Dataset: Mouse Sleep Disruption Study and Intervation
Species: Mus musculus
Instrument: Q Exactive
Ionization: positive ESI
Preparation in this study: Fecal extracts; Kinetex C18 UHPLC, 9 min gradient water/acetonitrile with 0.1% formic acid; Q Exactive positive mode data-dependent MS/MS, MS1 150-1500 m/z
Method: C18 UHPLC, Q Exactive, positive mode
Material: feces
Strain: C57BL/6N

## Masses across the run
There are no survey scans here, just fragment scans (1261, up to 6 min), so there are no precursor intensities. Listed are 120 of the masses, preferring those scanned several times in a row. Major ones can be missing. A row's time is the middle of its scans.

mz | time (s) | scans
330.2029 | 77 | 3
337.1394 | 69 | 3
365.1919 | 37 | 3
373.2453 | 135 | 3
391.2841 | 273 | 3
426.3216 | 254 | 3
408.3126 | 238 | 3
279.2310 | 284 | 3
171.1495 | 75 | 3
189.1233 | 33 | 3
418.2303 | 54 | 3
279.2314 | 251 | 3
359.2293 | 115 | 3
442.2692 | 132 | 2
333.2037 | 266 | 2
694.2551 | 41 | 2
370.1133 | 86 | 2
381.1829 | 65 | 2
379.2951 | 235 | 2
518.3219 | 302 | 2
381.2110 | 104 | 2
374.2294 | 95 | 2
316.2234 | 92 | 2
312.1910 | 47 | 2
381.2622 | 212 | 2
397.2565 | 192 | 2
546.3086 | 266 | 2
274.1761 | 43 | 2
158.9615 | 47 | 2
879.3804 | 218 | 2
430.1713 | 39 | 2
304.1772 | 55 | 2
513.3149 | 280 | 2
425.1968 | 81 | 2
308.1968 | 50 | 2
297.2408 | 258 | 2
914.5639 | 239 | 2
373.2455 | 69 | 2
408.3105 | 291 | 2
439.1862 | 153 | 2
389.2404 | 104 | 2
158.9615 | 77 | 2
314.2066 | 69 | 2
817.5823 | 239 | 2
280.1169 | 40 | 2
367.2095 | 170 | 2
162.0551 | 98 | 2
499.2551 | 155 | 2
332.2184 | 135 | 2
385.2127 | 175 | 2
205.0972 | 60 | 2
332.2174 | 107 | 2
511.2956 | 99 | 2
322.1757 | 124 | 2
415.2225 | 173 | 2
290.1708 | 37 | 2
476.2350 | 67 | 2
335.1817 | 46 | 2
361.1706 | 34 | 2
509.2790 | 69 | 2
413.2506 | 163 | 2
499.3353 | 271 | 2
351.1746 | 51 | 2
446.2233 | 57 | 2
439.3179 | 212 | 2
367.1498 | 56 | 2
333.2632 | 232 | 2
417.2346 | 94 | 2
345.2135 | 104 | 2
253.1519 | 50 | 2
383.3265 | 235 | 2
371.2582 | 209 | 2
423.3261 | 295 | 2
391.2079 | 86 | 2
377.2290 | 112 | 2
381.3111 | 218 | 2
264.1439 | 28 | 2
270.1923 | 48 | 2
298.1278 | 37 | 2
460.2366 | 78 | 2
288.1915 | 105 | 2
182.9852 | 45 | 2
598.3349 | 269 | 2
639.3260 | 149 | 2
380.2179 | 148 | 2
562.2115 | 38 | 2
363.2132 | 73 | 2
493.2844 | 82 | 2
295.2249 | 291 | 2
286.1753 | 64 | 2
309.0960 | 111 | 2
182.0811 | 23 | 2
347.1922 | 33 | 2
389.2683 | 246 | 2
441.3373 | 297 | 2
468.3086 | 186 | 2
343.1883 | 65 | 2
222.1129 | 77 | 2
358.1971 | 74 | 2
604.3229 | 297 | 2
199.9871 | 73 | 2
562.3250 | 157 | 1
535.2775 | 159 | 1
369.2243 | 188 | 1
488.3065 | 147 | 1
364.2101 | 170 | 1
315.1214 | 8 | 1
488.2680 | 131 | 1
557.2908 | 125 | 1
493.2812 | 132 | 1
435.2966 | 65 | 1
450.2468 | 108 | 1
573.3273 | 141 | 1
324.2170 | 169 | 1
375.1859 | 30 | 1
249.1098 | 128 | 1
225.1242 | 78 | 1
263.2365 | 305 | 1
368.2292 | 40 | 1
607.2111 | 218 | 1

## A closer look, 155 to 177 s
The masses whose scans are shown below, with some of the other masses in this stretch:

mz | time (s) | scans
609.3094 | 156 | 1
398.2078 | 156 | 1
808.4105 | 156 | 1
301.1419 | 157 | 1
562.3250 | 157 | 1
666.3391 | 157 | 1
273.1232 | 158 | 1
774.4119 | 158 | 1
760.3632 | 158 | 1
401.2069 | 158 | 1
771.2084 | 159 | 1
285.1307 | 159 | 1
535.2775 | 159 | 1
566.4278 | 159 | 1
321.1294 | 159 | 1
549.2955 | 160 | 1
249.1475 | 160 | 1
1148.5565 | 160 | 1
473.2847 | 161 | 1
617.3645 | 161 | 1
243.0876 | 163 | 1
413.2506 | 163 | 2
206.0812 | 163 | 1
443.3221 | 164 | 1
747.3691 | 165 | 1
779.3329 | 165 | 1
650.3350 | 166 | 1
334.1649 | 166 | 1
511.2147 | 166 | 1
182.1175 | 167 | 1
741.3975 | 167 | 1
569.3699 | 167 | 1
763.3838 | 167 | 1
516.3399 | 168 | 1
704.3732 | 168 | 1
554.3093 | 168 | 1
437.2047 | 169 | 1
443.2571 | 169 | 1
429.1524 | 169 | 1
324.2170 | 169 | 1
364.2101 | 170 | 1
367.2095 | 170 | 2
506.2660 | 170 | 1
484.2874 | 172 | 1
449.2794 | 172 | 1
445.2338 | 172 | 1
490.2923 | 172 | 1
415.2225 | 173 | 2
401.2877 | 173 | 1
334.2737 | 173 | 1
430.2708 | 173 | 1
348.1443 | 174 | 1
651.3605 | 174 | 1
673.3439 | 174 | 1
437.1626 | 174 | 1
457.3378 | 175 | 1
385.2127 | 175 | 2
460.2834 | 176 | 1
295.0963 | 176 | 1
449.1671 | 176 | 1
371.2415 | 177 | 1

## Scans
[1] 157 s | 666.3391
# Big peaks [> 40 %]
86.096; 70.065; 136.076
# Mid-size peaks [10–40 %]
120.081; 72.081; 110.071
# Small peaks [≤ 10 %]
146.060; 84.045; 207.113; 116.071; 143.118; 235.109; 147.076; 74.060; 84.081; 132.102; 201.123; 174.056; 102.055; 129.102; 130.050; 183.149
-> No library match. Formula: undetermined. Low-mass fragments fit 147.076 C5H11N2O3+, 116.071 C5H10NO2+, 86.096 C5H12N+, 84.081 C5H10N+, 84.045 C4H6NO+, 74.060 C3H8NO+, 72.081 C4H10N+, 70.065 C4H8N+. Possible markers: 86.096 (leucine or isoleucine immonium), 70.065 (proline immonium).

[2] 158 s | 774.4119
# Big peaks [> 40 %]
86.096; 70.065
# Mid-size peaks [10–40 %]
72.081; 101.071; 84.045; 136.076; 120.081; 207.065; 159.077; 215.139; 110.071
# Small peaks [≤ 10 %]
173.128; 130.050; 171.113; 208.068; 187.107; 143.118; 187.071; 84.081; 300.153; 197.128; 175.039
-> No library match. Formula: undetermined. Low-mass fragments fit 130.050 C5H8NO3+, 101.071 C4H9N2O+, 86.096 C5H12N+, 84.081 C5H10N+, 84.045 C4H6NO+, 72.081 C4H10N+, 70.065 C4H8N+. Possible markers: 86.096 (leucine or isoleucine immonium), 84.045 (glutamate or glutamine fragment), 70.065 (proline immonium).

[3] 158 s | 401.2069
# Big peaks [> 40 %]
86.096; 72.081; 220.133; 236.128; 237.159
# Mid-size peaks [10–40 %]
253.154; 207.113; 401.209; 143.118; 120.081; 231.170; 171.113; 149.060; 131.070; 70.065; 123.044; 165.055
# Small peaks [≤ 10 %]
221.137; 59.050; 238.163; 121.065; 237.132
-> Likely formula C22H28N2O5 ([M+H]+, ion C22H29N2O5+). Confidence 0.87.
Peak assignments:
- 59.050: C3H7O+
- 70.065: C4H8N+
- 72.081: C4H10N+
- 86.096: C5H12N+
- 121.065: C8H9O+
- 123.044: C7H7O2+
- 131.070: C6H11O3+
- 143.118: C7H15N2O+
- 149.060: C9H9O2+
- 165.055: C9H9O3+
- 171.113: C8H15N2O2+
- 207.113: C11H15N2O2+
- 220.133: C13H18NO2+
- 231.170: C11H23N2O3+
- 236.128: C13H18NO3+
- 237.159: C13H21N2O2+
- 253.154: C13H21N2O3+
- 401.209: C22H29N2O5+ (precursor)
Structure candidates for C22H28N2O5 [M+H]+, most likely first:
- O=C(CCc1ccc(O)cc1)NCCCCNC(=O)CCc1ccc(O)c(O)c1 (in silico) 0.22
- not listed 0.78

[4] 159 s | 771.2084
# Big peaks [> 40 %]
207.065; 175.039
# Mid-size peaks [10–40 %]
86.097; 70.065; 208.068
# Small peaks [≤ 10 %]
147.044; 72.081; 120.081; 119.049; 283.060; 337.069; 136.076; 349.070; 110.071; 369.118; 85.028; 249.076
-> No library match. Formula: undetermined. Low-mass fragments fit 86.097 C5H12N+, 72.081 C4H10N+, 70.065 C4H8N+. Possible markers: 86.097 (leucine or isoleucine immonium), 70.065 (proline immonium).

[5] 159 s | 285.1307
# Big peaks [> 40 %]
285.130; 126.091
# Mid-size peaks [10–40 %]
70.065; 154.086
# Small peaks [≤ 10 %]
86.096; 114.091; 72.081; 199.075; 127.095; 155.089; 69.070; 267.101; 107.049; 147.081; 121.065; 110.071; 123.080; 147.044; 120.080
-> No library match. Formula: undetermined. Low-mass fragments fit 86.096 C5H12N+, 72.081 C4H10N+, 70.065 C4H8N+. Possible markers: 86.096 (leucine or isoleucine immonium), 70.065 (proline immonium).

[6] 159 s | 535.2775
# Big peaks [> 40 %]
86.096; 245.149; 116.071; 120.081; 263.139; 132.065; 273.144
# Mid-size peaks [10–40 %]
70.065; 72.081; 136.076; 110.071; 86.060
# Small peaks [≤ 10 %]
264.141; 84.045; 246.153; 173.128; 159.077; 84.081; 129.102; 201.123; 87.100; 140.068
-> The ion is C26H39N4O8+. Confidence 0.94.
Peak assignments:
- 70.065: C4H8N+
- 72.081: C4H10N+
- 84.045: C4H6NO+
- 84.081: C5H10N+
- 86.060: C4H8NO+
- 86.096: C5H12N+
- 110.071: C5H8N3+
- 116.071: C5H10NO2+
- 129.102: C6H13N2O+
- 132.065: C5H10NO3+
- 136.076: C8H10NO+
- 159.077: C6H11N2O3+
- 173.128: C8H17N2O2+
- 201.123: C9H17N2O3+
- 245.149: C11H21N2O4+
- 263.139: C14H19N2O3+
- 273.144: C12H21N2O5+

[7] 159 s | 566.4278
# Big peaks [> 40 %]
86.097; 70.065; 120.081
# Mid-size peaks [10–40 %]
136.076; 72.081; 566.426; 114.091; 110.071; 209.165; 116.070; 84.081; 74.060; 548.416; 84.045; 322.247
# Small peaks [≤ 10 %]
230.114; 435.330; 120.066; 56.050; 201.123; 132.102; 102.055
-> [M+H]+ of C30H55N5O5; best candidate, uncertain: O=C1CCCCCNC(=O)CCCCCNC(=O)CCCCCNC(=O)CCCCCNC(=O)CCCCCN1. A better scan would help confirm this. Confidence 0.50.
Peak assignments:
- 56.050: C3H6N+
- 70.065: C4H8N+
- 72.081: C4H10N+
- 74.060: C3H8NO+
- 84.045: C4H6NO+
- 84.081: C5H10N+
- 86.097: C5H12N+
- 102.055: C4H8NO2+
- 110.071: C5H8N3+
- 114.091: C6H12NO+
- 116.070: C5H10NO2+
- 132.102: C6H14NO2+
- 136.076: C8H10NO+
- 201.123: C9H17N2O3+
- 209.165: C12H21N2O+
- 230.114: C9H16N3O4+
- 548.416: C30H54N5O4+ (loss of H2O)
- 566.426: C30H56N5O5+ (precursor)
Structure candidates for C30H55N5O5 [M+H]+, most likely first:
- O=C1CCCCCNC(=O)CCCCCNC(=O)CCCCCNC(=O)CCCCCNC(=O)CCCCCN1 0.50
- not listed 0.50

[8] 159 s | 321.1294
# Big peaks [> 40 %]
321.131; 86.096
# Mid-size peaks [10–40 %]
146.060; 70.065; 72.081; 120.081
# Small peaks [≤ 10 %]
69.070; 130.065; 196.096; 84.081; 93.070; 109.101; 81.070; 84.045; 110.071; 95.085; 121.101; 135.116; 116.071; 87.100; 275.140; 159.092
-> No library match. Ranked ion formulas (unconfirmed): C12H21N2O8+, score 0.55. If right, neutral C12H20N2O8, [M+H]+. If C12H21N2O8+: assigned ions: 196.096 C10H14NO3+, 159.092 C10H11N2+, 146.060 C9H8NO+, 135.116 C10H15+, 130.065 C9H8N+, 121.101 C9H13+, 116.071 C5H10NO2+, 109.101 C8H13+, 95.085 C7H11+, 93.070 C7H9+, 86.096 C5H12N+, 84.081 C5H10N+, 84.045 C4H6NO+, 81.070 C6H9+, 72.081 C4H10N+, 70.065 C4H8N+, 69.070 C5H9+.

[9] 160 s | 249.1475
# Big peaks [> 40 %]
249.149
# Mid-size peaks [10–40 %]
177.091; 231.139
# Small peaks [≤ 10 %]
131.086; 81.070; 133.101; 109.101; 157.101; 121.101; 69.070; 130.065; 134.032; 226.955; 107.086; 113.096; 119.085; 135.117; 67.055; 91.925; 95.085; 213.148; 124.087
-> The ion is C15H21O3+. Confidence 1.00.
Peak assignments:
- 67.055: C5H7+
- 69.070: C5H9+
- 81.070: C6H9+
- 95.085: C7H11+
- 107.086: C8H11+
- 109.101: C8H13+
- 113.096: C7H13O+
- 119.085: C9H11+
- 121.101: C9H13+
- 131.086: C10H11+
- 133.101: C10H13+
- 135.117: C10H15+
- 157.101: C12H13+ (loss of C3H8O3)
- 177.091: C11H13O2+ (loss of C4H8O)
- 231.139: C15H19O2+ (loss of H2O)
- 249.149: C15H21O3+ (precursor)

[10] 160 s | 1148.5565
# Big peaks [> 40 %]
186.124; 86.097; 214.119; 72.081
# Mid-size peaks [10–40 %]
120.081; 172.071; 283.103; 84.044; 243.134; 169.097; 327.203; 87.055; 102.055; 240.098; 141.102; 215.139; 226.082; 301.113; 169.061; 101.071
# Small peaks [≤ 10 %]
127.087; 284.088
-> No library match. Formula: undetermined. Low-mass fragments fit 172.071 C6H10N3O3+, 169.061 C7H9N2O3+, 127.087 C6H11N2O+, 102.055 C4H8NO2+, 101.071 C4H9N2O+, 87.055 C3H7N2O+, 86.097 C5H12N+, 84.044 C4H6NO+, 72.081 C4H10N+. Possible markers: 86.097 (leucine or isoleucine immonium).

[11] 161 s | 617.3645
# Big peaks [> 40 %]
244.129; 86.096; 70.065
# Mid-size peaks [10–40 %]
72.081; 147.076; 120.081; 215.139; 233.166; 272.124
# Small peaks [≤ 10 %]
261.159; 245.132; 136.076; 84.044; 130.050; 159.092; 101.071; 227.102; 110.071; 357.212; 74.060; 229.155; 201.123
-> Likely formula C31H48N6O7 ([M+H]+, ion C31H49N6O7+). Confidence 0.97.
Peak assignments:
- 70.065: C4H8N+
- 72.081: C4H10N+
- 74.060: C3H8NO+
- 84.044: C4H6NO+
- 86.096: C5H12N+
- 101.071: C4H9N2O+
- 110.071: C5H8N3+
- 130.050: C5H8NO3+
- 136.076: C8H10NO+
- 147.076: C5H11N2O3+
- 159.092: C10H11N2+
- 201.123: C9H17N2O3+
- 215.139: C10H19N2O3+
- 227.102: C10H15N2O4+
- 229.155: C11H21N2O3+
- 233.166: C14H21N2O+
- 244.129: C10H18N3O4+
- 261.159: C15H21N2O2+
- 272.124: C11H18N3O5+
- 357.212: C16H29N4O5+

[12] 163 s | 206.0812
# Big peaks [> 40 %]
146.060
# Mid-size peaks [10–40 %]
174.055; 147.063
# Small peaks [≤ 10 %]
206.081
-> Likely formula C11H11NO3 ([M+H]+, ion C11H12NO3+). Confidence 0.98.
Peak assignments:
- 146.060: C9H8NO+ (loss of C2H4O2)
- 174.055: C10H8NO2+ (loss of CH4O)
- 206.081: C11H12NO3+ (precursor)
Structure candidates for C11H11NO3 [M+H]+, most likely first:
- Methyl oxindole-3-acetate, COC(=O)CC1C(=O)Nc2ccccc21 0.40
- not listed 0.60

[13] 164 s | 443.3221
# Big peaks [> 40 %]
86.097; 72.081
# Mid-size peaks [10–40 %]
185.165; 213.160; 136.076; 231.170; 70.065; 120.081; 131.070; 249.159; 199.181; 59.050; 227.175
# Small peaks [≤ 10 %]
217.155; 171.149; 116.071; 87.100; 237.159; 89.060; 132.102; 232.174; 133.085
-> Likely formula C22H42N4O5 ([M+H]+, ion C22H43N4O5+). Confidence 0.98.
Peak assignments:
- 59.050: C3H7O+
- 70.065: C4H8N+
- 72.081: C4H10N+
- 86.097: C5H12N+
- 116.071: C5H10NO2+
- 131.070: C6H11O3+
- 132.102: C6H14NO2+
- 136.076: C8H10NO+
- 171.149: C9H19N2O+
- 185.165: C10H21N2O+
- 199.181: C11H23N2O+
- 213.160: C11H21N2O2+
- 217.155: C10H21N2O3+
- 227.175: C12H23N2O2+
- 231.170: C11H23N2O3+
- 237.159: C13H21N2O2+

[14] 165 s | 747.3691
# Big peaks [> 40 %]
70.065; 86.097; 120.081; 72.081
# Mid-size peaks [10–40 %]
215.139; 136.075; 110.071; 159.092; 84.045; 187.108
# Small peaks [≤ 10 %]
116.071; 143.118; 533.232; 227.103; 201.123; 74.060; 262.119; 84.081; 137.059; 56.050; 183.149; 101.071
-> Ion C33H55N4O15+; neutral C33H54N4O15, RDBE 9; structure open.
Peak assignments:
- 56.050: C3H6N+
- 70.065: C4H8N+
- 72.081: C4H10N+
- 74.060: C3H8NO+
- 84.045: C4H6NO+
- 84.081: C5H10N+
- 86.097: C5H12N+
- 101.071: C4H9N2O+
- 110.071: C5H8N3+
- 116.071: C5H10NO2+
- 136.075: C8H10NO+
- 137.059: C8H9O2+
- 143.118: C7H15N2O+
- 159.092: C10H11N2+
- 183.149: C10H19N2O+
- 187.108: C8H15N2O3+
- 201.123: C9H17N2O3+
- 215.139: C10H19N2O3+
- 227.103: C10H15N2O4+
- 262.119: C13H16N3O3+

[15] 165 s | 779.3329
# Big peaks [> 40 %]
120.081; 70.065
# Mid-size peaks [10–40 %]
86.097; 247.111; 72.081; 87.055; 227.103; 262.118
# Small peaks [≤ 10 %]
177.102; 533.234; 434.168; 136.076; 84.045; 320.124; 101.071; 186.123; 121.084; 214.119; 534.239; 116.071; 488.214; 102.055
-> Ion formula probably C34H51N8O11S+. Confidence 0.74.
Peak assignments:
- 70.065: C4H8N+
- 72.081: C4H10N+
- 84.045: C4H6NO+
- 86.097: C5H12N+
- 87.055: C3H7N2O+
- 101.071: C4H9N2O+
- 136.076: C8H10NO+
- 177.102: C10H13N2O+
- 186.123: C8H16N3O2+
- 262.118: C13H16N3O3+

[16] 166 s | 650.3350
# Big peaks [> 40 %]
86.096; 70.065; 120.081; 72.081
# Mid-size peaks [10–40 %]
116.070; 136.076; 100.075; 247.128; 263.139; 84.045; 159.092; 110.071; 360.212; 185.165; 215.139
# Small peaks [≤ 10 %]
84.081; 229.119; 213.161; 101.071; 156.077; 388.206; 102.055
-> Ion formula probably C31H48N5O10+. A better scan would help confirm this. Confidence 0.66.
Peak assignments:
- 70.065: C4H8N+
- 72.081: C4H10N+
- 84.045: C4H6NO+
- 84.081: C5H10N+
- 86.096: C5H12N+
- 100.075: C5H10NO+
- 101.071: C4H9N2O+
- 102.055: C4H8NO2+
- 110.071: C5H8N3+
- 116.070: C5H10NO2+
- 136.076: C8H10NO+
- 156.077: C6H10N3O2+
- 159.092: C10H11N2+
- 185.165: C10H21N2O+
- 213.161: C11H21N2O2+
- 215.139: C10H19N2O3+
- 229.119: C10H17N2O4+
- 247.128: C10H19N2O5+
- 263.139: C14H19N2O3+
- 360.212: C16H30N3O6+
- 388.206: C17H30N3O7+

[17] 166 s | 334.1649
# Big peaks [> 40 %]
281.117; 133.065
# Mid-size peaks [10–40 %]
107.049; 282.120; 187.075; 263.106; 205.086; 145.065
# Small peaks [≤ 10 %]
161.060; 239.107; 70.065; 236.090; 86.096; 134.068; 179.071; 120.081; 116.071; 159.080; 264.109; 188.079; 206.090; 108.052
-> Likely formula C18H20O5 ([M+NH4]+, ion C18H24NO5+). Confidence 0.96.
Peak assignments:
- 107.049: C7H7O+
- 133.065: C9H9O+
- 145.065: C10H9O+
- 161.060: C10H9O2+
- 187.075: C12H11O2+
- 205.086: C12H13O3+
- 239.107: C16H15O2+
- 263.106: C18H15O2+
- 281.117: C18H17O3+ (loss of 2 H2O + NH3)

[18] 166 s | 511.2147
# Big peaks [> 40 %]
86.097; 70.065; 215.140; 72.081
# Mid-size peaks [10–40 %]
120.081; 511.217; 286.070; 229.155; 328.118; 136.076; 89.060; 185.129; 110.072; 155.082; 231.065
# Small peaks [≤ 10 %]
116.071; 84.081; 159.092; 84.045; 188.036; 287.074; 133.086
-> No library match. Formula: undetermined. Low-mass fragments fit 159.092 C10H11N2+, 136.076 C8H10NO+, 116.071 C5H10NO2+, 89.060 C4H9O2+, 86.097 C5H12N+, 84.081 C5H10N+, 84.045 C4H6NO+, 72.081 C4H10N+, 70.065 C4H8N+. Possible markers: 86.097 (leucine or isoleucine immonium), 70.065 (proline immonium).

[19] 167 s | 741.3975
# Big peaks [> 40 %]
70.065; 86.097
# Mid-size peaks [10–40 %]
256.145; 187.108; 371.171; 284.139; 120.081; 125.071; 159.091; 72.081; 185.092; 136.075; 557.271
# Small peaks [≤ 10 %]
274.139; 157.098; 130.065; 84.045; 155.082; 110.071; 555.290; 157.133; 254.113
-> Likely formula C36H52N8O9 ([M+H]+, ion C36H53N8O9+). Confidence 0.97.
Peak assignments:
- 70.065: C4H8N+
- 72.081: C4H10N+
- 84.045: C4H6NO+
- 86.097: C5H12N+
- 110.071: C5H8N3+
- 125.071: C6H9N2O+
- 130.065: C9H8N+
- 136.075: C8H10NO+
- 155.082: C7H11N2O2+
- 157.098: C7H13N2O2+
- 157.133: C8H17N2O+
- 159.091: C10H11N2+
- 185.092: C8H13N2O3+
- 187.108: C8H15N2O3+
- 256.145: C15H18N3O+
- 274.139: C11H20N3O5+
- 284.139: C16H18N3O2+

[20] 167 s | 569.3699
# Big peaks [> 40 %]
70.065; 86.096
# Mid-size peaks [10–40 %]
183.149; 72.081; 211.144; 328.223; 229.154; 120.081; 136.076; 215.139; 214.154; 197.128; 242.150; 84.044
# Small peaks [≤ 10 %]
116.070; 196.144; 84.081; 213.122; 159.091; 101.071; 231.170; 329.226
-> Likely formula C27H48N6O7 ([M+H]+, ion C27H49N6O7+). Confidence 0.88.
Peak assignments:
- 70.065: C4H8N+
- 72.081: C4H10N+
- 84.044: C4H6NO+
- 84.081: C5H10N+
- 86.096: C5H12N+
- 101.071: C4H9N2O+
- 116.070: C5H10NO2+
- 136.076: C8H10NO+
- 159.091: C10H11N2+
- 183.149: C10H19N2O+
- 196.144: C10H18N3O+
- 197.128: C10H17N2O2+
- 211.144: C11H19N2O2+
- 215.139: C10H19N2O3+
- 229.154: C11H21N2O3+
- 231.170: C11H23N2O3+
- 242.150: C11H20N3O3+
- 328.223: C16H30N3O4+

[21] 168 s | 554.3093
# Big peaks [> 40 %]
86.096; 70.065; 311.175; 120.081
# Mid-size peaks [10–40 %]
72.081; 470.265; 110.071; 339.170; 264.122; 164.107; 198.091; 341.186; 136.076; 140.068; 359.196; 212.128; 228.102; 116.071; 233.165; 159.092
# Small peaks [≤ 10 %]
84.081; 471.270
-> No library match. Formula: undetermined. Low-mass fragments fit 159.092 C10H11N2+, 116.071 C5H10NO2+, 86.096 C5H12N+, 84.081 C5H10N+, 72.081 C4H10N+, 70.065 C4H8N+. Possible markers: 86.096 (leucine or isoleucine immonium), 70.065 (proline immonium).

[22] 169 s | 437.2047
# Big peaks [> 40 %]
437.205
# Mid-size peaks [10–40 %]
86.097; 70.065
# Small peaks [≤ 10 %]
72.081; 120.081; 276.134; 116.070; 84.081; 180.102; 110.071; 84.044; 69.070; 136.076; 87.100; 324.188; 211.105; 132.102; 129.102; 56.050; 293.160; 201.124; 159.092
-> Likely formula C23H30N2O5 ([M+Na]+, ion C23H30N2NaO5+). This ion alone may not settle the call. Confidence 0.79.
Peak assignments:
- 56.050: C3H6N+
- 69.070: C5H9+
- 70.065: C4H8N+
- 72.081: C4H10N+
- 84.044: C4H6NO+
- 84.081: C5H10N+
- 86.097: C5H12N+
- 116.070: C5H10NO2+
- 129.102: C6H13N2O+
- 132.102: C6H14NO2+
- 136.076: C8H10NO+
- 159.092: C10H11N2+
- 180.102: C10H14NO2+
- 201.124: C9H17N2O3+
- 211.105: C8H16N2NaO3+
- 276.134: C14H21NaO4+•
- 437.205: C23H30N2NaO5+ (precursor)

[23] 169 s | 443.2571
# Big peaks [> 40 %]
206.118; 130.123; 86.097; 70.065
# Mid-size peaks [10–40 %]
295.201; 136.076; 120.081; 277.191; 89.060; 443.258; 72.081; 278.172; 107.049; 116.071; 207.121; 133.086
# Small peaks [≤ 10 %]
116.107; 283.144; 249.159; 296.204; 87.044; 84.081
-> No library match. Ranked ion formulas (unconfirmed): C22H39N2O5S+, score 0.27. Low-mass fragments fit 116.071 C5H10NO2+, 89.060 C4H9O2+, 87.044 C4H7O2+, 86.097 C5H12N+, 84.081 C5H10N+, 72.081 C4H10N+, 70.065 C4H8N+. Possible markers: 89.060 (polyethylene glycol unit), 86.097 (leucine or isoleucine immonium), 70.065 (proline immonium).

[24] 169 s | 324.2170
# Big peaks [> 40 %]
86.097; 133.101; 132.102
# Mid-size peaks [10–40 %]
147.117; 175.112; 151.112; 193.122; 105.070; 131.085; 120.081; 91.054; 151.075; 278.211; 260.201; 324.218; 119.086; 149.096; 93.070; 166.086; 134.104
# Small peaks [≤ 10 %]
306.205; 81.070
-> [M+H]+ of C18H29NO4: JA-L-Ile, CCC=CCC1C(=O)CCC1CC(=O)NC(C(=O)O)C(C)CC, or an isomer much like it. Confidence 0.91.
Peak assignments:
- 81.070: C6H9+
- 86.097: C5H12N+
- 91.054: C7H7+
- 93.070: C7H9+
- 105.070: C8H9+
- 119.086: C9H11+
- 131.085: C10H11+
- 132.102: C6H14NO2+
- 133.101: C10H13+
- 147.117: C11H15+
- 149.096: C10H13O+
- 151.075: C9H11O2+
- 151.112: C10H15O+
- 166.086: C9H12NO2+
- 175.112: C12H15O+
- 193.122: C12H17O2+
- 260.201: C17H26NO+ (loss of CH2O2 + H2O)
- 278.211: C17H28NO2+ (loss of CH2O2)
- 306.205: C18H28NO3+ (loss of H2O)
- 324.218: C18H30NO4+ (precursor)

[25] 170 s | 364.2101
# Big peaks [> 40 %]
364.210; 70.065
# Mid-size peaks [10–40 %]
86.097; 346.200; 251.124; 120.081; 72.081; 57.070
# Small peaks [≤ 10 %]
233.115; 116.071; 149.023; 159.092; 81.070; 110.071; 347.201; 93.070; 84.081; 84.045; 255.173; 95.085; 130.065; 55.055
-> Ion formula probably C20H30NO5+. A better scan would help confirm this. Confidence 0.75.
Peak assignments:
- 55.055: C4H7+
- 57.070: C4H9+
- 70.065: C4H8N+
- 72.081: C4H10N+
- 81.070: C6H9+
- 84.045: C4H6NO+
- 84.081: C5H10N+
- 86.097: C5H12N+
- 93.070: C7H9+
- 95.085: C7H11+
- 116.071: C5H10NO2+
- 130.065: C9H8N+
- 149.023: C8H5O3+
- 346.200: C20H28NO4+ (loss of H2O)
- 364.210: C20H30NO5+ (precursor)

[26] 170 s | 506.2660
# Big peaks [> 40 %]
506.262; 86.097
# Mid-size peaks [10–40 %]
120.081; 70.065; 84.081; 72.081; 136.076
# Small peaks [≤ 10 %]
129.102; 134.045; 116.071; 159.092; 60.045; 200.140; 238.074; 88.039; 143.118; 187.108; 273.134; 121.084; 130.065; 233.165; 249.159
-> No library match. Formula: undetermined. Low-mass fragments fit 159.092 C10H11N2+, 130.065 C9H8N+, 116.071 C5H10NO2+, 88.039 C3H6NO2+, 86.097 C5H12N+, 84.081 C5H10N+, 72.081 C4H10N+, 70.065 C4H8N+, 60.045 C2H6NO+. Possible markers: 86.097 (leucine or isoleucine immonium), 84.081 (lysine or pipecolate immonium), 70.065 (proline immonium).

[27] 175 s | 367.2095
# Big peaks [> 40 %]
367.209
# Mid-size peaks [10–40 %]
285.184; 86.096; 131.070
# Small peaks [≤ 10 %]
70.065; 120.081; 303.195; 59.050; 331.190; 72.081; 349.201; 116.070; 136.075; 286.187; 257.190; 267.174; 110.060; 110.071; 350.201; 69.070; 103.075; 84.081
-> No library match. Formula: undetermined. Losses from the precursor: H2O to 349.201, 2 H2O to 331.190, CH2O2 + H2O to 303.195. Low-mass fragments fit 116.070 C5H10NO2+, 110.071 C5H8N3+, 86.096 C5H12N+, 84.081 C5H10N+, 72.081 C4H10N+, 70.065 C4H8N+, 69.070 C5H9+, 59.050 C3H7O+. Possible markers: 86.096 (leucine or isoleucine immonium), 70.065 (proline immonium).

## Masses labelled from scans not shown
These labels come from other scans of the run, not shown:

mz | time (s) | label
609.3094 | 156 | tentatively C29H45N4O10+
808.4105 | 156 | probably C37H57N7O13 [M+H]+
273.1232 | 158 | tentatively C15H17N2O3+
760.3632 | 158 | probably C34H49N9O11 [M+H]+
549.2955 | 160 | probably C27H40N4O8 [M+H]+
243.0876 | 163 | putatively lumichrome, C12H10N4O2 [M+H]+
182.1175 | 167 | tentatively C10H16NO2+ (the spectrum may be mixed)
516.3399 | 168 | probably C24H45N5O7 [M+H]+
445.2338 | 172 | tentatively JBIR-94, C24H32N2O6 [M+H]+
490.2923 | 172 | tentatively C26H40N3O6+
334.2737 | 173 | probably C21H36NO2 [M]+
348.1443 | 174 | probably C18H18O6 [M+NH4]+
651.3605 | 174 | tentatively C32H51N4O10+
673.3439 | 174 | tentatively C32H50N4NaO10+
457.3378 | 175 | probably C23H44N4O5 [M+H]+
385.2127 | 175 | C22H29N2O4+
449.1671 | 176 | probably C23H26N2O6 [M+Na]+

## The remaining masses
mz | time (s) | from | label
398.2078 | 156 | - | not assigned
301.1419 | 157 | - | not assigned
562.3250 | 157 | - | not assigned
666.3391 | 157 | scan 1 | not assigned
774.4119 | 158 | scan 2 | not assigned
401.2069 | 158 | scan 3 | probably C22H28N2O5 [M+H]+
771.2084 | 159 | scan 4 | not assigned
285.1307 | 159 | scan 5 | not assigned
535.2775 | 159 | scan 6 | C26H39N4O8+
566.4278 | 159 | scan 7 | tentatively O=C1CCCCCNC(=O)CCCCCNC(=O)CCCCCNC(=O)CCCCCNC(=O)CCCCCN1, C30H55N5O5 [M+H]+, usually a lab contaminant
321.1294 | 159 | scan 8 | not assigned
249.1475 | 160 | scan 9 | C15H21O3+
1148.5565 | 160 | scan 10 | not assigned
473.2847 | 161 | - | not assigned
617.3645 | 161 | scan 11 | probably C31H48N6O7 [M+H]+
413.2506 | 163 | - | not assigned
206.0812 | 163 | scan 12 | probably C11H11NO3 [M+H]+
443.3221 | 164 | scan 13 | probably C22H42N4O5 [M+H]+
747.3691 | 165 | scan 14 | C33H55N4O15+
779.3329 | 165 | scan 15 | tentatively C34H51N8O11S+
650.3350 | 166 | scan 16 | tentatively C31H48N5O10+
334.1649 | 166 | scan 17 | probably C18H20O5 [M+NH4]+
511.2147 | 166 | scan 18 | not assigned
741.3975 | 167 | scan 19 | probably C36H52N8O9 [M+H]+
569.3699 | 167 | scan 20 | probably C27H48N6O7 [M+H]+
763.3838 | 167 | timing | probably [M+Na]+ of the molecule that gives 741.3975 (C36H52N8O9)
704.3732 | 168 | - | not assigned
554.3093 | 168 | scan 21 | not assigned
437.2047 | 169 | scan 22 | probably C23H30N2O5 [M+Na]+
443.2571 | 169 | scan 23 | not assigned
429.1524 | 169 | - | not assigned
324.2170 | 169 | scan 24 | JA-L-Ile or an isomer, C18H29NO4 [M+H]+
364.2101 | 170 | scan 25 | tentatively C20H30NO5+
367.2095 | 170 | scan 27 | not assigned
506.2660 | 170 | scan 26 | not assigned
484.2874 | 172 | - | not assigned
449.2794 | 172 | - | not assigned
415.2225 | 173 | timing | probably [M+H]+ of the molecule that gives 437.2047 (C23H30N2O5)
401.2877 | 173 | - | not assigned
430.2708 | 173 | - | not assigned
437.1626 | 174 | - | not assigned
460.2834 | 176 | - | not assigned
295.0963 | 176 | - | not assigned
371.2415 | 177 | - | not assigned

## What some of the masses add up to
- At 167 s, 2 masses probably come from one molecule, C36H52N8O9: 741.3975 [M+H]+ and 763.3838 [M+Na]+.
- At 169 s, 2 masses probably come from one molecule, C23H30N2O5: 437.2047 [M+Na]+ and 415.2225 [M+H]+.